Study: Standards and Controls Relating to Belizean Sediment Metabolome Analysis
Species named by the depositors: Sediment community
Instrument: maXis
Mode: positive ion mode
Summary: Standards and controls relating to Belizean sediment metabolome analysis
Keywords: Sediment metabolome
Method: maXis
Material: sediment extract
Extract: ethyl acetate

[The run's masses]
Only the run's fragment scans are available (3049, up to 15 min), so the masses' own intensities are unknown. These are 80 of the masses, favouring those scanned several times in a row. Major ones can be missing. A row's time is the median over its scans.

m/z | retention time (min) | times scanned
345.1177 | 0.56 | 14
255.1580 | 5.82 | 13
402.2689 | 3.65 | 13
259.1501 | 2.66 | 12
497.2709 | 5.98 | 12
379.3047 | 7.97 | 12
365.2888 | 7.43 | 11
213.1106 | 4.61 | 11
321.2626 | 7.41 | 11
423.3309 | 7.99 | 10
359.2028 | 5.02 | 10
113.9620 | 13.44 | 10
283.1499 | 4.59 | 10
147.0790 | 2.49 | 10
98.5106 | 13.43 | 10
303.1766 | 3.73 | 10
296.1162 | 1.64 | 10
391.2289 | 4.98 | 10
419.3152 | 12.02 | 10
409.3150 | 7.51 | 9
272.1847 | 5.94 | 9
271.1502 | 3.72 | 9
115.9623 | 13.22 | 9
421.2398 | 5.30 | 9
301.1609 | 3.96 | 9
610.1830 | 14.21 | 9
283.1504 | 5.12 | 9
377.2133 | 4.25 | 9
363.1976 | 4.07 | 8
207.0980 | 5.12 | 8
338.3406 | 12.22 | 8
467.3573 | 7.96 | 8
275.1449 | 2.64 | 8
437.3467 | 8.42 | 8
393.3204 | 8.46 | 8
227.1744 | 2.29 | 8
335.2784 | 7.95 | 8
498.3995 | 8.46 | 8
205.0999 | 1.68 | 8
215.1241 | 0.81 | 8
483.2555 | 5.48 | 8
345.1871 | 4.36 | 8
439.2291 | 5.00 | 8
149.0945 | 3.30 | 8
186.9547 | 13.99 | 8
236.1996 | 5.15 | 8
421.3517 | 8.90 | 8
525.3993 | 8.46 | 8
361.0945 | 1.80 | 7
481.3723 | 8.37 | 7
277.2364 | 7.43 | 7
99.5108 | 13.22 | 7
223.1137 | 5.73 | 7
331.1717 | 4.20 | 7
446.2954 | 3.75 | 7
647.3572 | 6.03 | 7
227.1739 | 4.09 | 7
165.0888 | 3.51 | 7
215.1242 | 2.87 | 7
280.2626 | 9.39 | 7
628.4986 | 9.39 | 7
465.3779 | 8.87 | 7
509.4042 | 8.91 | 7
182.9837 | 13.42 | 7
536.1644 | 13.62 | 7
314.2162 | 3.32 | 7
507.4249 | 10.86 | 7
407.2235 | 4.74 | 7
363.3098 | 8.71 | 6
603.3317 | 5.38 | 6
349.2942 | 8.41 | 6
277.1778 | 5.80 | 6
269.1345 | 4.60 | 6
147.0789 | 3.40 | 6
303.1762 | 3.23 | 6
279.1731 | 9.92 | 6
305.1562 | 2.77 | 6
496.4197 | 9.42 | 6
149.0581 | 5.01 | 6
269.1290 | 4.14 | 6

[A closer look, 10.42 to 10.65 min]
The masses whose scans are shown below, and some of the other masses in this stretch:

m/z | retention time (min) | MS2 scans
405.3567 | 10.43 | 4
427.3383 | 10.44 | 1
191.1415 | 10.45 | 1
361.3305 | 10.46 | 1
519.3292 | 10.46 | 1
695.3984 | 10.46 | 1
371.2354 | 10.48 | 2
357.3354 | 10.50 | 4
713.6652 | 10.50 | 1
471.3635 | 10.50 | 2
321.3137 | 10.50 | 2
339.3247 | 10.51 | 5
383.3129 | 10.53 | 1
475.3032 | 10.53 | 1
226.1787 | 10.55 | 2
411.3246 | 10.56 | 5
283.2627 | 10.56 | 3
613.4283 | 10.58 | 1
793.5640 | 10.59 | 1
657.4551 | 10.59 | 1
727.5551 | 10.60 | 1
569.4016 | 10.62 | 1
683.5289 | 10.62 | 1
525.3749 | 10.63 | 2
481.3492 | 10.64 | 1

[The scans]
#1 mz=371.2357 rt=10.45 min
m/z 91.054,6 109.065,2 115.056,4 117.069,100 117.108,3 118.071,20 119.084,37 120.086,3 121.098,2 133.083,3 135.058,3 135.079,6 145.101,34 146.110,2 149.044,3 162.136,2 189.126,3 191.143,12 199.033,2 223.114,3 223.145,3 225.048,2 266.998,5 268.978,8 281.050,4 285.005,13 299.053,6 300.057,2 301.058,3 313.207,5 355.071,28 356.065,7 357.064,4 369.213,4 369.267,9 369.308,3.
Fragments with one fitting formula: 117.069 C9H9+, 91.054 C7H7+. No confident formula. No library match.

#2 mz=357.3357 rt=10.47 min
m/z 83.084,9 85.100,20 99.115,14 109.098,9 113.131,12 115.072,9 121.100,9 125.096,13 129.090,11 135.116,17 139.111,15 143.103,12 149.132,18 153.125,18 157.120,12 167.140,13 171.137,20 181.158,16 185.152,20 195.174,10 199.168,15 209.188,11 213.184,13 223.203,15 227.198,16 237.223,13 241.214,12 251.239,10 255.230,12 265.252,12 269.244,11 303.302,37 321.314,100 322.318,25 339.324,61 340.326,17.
Ion formula C22H45O3+; adduct and structure open. Estimated probability 1.00.
Annotated peaks: m/z 99.115 C7H15+; m/z 121.100 C9H13+; m/z 125.096 C8H13O+; m/z 129.090 C7H13O2+; m/z 135.116 C10H15+; m/z 139.111 C9H15O+; m/z 149.132 C11H17+; m/z 171.137 C10H19O2+ (loss of C12H26O); m/z 181.158 C12H21O+; m/z 185.152 C11H21O2+ (loss of C11H24O); m/z 195.174 C13H23O+; m/z 199.168 C12H23O2+ (loss of C10H22O); m/z 213.184 C13H25O2+ (loss of C9H20O); m/z 227.198 C14H27O2+ (loss of C8H18O); m/z 241.214 C15H29O2+ (loss of C7H16O); m/z 255.230 C16H31O2+ (loss of C6H14O); m/z 303.302 C22H39+ (loss of 3 H2O); m/z 321.314 C22H41O+ (loss of 2 H2O); m/z 339.324 C22H43O2+ (loss of H2O)

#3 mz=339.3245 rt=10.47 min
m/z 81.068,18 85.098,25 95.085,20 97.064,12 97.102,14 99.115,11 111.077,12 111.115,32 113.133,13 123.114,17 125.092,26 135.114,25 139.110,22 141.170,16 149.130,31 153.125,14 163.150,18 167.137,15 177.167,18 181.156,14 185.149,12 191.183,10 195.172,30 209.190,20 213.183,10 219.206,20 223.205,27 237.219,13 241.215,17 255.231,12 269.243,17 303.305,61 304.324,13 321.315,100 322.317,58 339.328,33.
Ion formula C22H43O2+; adduct and structure open. Some main peaks are unassigned, so the spectrum may be mixed.

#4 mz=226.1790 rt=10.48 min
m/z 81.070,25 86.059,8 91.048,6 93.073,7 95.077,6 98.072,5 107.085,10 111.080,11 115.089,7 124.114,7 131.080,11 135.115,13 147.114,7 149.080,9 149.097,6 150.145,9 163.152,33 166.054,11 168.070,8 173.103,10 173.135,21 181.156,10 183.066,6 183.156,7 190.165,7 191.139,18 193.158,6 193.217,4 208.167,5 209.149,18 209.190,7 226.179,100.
Tentative composition C13H24NO2+.

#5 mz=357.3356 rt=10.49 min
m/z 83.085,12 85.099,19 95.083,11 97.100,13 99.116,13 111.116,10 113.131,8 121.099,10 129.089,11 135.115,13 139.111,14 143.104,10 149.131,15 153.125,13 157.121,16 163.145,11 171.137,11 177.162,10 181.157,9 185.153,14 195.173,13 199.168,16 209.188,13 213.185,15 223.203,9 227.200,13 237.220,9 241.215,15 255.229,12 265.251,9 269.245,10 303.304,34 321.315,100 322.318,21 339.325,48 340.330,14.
Likely formula C22H44O3 ([M+H]+, ion C22H45O3+).

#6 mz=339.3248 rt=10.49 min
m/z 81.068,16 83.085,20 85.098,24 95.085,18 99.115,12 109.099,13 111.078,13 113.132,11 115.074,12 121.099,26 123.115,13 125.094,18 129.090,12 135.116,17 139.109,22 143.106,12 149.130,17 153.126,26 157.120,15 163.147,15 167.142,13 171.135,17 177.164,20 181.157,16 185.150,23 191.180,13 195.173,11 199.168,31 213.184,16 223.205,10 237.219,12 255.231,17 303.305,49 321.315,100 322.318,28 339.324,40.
Elutes with scan 5, and together they fit one molecule, C22H44O3, as [M+H]+ there and [M+H-H2O]+ here. So this ion is probably C22H43O2+.

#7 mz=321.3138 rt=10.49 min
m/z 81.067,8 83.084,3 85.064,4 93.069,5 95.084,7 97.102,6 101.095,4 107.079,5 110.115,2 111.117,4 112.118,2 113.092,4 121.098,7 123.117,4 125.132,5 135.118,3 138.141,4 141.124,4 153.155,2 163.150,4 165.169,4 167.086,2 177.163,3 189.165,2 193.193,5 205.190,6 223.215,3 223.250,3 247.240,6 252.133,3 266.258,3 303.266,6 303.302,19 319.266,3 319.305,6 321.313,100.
Tentative composition C22H41O+.

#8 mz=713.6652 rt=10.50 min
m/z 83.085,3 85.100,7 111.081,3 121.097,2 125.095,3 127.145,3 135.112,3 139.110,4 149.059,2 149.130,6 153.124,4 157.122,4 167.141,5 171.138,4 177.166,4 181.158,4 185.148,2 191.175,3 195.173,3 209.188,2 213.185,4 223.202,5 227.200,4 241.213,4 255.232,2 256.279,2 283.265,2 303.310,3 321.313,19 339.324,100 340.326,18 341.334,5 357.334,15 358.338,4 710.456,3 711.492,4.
Tentative composition C44H89O6+. This ion alone may not settle the call. Estimated probability 0.58.
Annotated peaks: m/z 85.100 C6H13+; m/z 139.110 C9H15O+; m/z 167.141 C11H19O+; m/z 321.313 C22H41O+; m/z 339.324 C22H43O2+; m/z 357.334 C22H45O3+

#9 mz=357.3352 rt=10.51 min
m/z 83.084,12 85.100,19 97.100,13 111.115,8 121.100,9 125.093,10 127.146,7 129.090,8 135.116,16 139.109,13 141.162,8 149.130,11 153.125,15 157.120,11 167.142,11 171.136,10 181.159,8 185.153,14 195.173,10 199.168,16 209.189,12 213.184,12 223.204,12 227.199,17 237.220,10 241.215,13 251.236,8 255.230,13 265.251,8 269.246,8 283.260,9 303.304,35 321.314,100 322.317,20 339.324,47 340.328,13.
Ion formula C22H45O3+; adduct and structure open. Estimated probability 1.00.
Annotated peaks: m/z 83.084 C6H11+; m/z 85.100 C6H13+; m/z 97.100 C7H13+; m/z 121.100 C9H13+; m/z 127.146 C9H19+; m/z 129.090 C7H13O2+; m/z 135.116 C10H15+; m/z 141.162 C10H21+; m/z 167.142 C11H19O+; m/z 171.136 C10H19O2+ (loss of C12H26O); m/z 185.153 C11H21O2+ (loss of C11H24O); m/z 195.173 C13H23O+; m/z 199.168 C12H23O2+ (loss of C10H22O); m/z 213.184 C13H25O2+ (loss of C9H20O); m/z 227.199 C14H27O2+ (loss of C8H18O); m/z 241.215 C15H29O2+ (loss of C7H16O); m/z 255.230 C16H31O2+ (loss of C6H14O); m/z 269.246 C17H33O2+ (loss of C5H12O); m/z 283.260 C18H35O2+ (loss of C4H10O); m/z 303.304 C22H39+ (loss of 3 H2O); m/z 321.314 C22H41O+ (loss of 2 H2O); m/z 339.324 C22H43O2+ (loss of H2O)

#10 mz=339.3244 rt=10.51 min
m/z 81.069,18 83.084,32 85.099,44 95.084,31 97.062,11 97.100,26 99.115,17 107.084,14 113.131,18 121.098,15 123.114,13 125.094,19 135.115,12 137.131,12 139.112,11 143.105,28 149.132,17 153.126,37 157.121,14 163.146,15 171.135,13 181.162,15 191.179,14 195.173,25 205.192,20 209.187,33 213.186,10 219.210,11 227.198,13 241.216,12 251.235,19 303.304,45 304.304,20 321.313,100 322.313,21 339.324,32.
Elutes with scan 5, and the two masses fit one molecule, C22H44O3, as [M+H]+ there and [M+H-H2O]+ here. So this ion is probably C22H43O2+.
Annotated peaks: m/z 81.069 C6H9+; m/z 83.084 C6H11+; m/z 97.100 C7H13+; m/z 113.131 C8H17+; m/z 135.115 C10H15+; m/z 137.131 C10H17+; m/z 139.112 C9H15O+; m/z 143.105 C8H15O2+ (loss of C14H28); m/z 149.132 C11H17+; m/z 153.126 C10H17O+ (loss of C12H26O); m/z 157.121 C9H17O2+ (loss of C13H26); m/z 195.173 C13H23O+ (loss of C9H20O); m/z 227.198 C14H27O2+ (loss of C8H16); m/z 251.235 C17H31O+ (loss of C5H12O); m/z 303.304 C22H39+ (loss of 2 H2O); m/z 321.313 C22H41O+ (loss of H2O); m/z 339.324 C22H43O2+ (precursor)

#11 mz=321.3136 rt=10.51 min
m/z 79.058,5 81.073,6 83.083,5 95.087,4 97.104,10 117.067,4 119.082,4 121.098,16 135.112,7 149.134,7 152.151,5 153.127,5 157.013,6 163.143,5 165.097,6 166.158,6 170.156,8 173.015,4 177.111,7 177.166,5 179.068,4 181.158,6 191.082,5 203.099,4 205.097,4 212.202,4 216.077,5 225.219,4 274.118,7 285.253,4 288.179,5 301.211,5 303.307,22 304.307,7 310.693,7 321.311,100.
Fragments with one fitting formula: 153.127 C10H17O+. No confident formula. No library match.

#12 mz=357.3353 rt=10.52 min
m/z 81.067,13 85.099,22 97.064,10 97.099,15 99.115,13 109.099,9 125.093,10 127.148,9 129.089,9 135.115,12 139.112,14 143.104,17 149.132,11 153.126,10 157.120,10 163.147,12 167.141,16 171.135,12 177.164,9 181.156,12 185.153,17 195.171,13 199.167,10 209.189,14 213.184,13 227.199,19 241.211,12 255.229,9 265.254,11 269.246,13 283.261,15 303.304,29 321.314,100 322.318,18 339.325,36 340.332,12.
Ion formula C22H45O3+; adduct and structure open. This ion alone may not settle the call.

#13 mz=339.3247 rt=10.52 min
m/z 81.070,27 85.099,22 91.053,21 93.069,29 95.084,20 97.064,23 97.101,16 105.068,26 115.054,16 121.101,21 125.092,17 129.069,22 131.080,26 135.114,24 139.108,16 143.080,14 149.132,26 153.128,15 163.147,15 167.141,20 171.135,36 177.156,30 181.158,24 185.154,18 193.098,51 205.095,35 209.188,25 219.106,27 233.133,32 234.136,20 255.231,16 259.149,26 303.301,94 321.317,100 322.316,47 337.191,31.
Elutes with scan 5, and the two masses fit one molecule, C22H44O3, as [M+H]+ there and [M+H-H2O]+ here. That would make the ion C22H43O2+.

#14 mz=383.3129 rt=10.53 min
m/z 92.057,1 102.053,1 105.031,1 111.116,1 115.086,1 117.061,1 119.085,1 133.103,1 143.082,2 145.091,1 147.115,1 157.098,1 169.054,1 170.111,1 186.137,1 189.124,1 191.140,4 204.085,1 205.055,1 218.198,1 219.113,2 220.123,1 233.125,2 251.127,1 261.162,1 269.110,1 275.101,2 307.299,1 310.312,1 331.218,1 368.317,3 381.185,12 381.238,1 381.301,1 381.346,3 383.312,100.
Fragments with one fitting formula: 119.085 C9H11+, 115.086 C5H11N2O+, 111.116 C8H15+. No confident formula. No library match.

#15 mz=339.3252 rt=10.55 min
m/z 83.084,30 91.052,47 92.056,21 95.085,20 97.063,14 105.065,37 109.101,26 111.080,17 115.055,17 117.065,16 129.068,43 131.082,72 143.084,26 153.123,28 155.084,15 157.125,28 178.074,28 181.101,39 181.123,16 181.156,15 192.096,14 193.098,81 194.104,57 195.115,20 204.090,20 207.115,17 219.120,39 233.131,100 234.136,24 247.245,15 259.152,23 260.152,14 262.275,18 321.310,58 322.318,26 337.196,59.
Elutes with scan 5, and together they fit one molecule, C22H44O3, as [M+H]+ there and [M+H-H2O]+ here. The ion is then C22H43O2+.

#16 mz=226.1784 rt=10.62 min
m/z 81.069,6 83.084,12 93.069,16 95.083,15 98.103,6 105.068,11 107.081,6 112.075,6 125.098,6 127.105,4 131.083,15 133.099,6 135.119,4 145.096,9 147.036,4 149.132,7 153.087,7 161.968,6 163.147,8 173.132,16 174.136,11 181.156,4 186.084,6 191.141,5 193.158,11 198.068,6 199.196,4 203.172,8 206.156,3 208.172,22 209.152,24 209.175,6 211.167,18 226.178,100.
Neutral losses: NH3 to 209.152, H2O + NH3 to 191.141, CH3NO to 181.156. Fragments with one fitting formula: 163.147 C12H19+, 112.075 C6H10NO+, 93.069 C7H9+, 81.069 C6H9+. No confident formula. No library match.

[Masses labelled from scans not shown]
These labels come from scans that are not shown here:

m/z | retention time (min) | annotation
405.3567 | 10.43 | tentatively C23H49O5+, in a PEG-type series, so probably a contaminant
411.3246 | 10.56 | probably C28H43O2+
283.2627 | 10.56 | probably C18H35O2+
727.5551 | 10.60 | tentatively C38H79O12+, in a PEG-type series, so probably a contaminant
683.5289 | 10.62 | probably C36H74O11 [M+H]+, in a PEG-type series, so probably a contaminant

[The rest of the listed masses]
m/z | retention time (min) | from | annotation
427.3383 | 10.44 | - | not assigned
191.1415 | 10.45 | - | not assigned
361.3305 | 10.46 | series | probably a PEG-type polymer or detergent, one of a series with steps of C2H4O
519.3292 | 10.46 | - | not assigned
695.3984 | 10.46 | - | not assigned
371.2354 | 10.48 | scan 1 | not assigned
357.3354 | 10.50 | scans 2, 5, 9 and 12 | probably C22H44O3 [M+H]+
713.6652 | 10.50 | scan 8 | tentatively C44H89O6+
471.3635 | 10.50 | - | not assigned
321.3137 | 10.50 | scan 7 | tentatively C22H41O+
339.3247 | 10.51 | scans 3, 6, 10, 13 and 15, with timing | probably [M+H-H2O]+ of the molecule that gives 357.3354 (C22H44O3)
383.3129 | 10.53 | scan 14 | not assigned
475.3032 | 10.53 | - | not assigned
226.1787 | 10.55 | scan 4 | tentatively C13H24NO2+
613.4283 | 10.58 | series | probably a PEG-type polymer or detergent, one of a series with steps of C2H4O
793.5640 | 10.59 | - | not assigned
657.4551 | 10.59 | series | probably a PEG-type polymer or detergent, one of a series with steps of C2H4O
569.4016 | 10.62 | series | probably a PEG-type polymer or detergent, one of a series with steps of C2H4O
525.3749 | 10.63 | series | probably a PEG-type polymer or detergent, one of a series with steps of C2H4O
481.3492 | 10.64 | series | probably a PEG-type polymer or detergent, one of a series with steps of C2H4O

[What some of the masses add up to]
- At 10.50 min, 2 masses probably come from one molecule, C22H44O3: 357.3354 [M+H]+ and 339.3247 [M+H-H2O]+.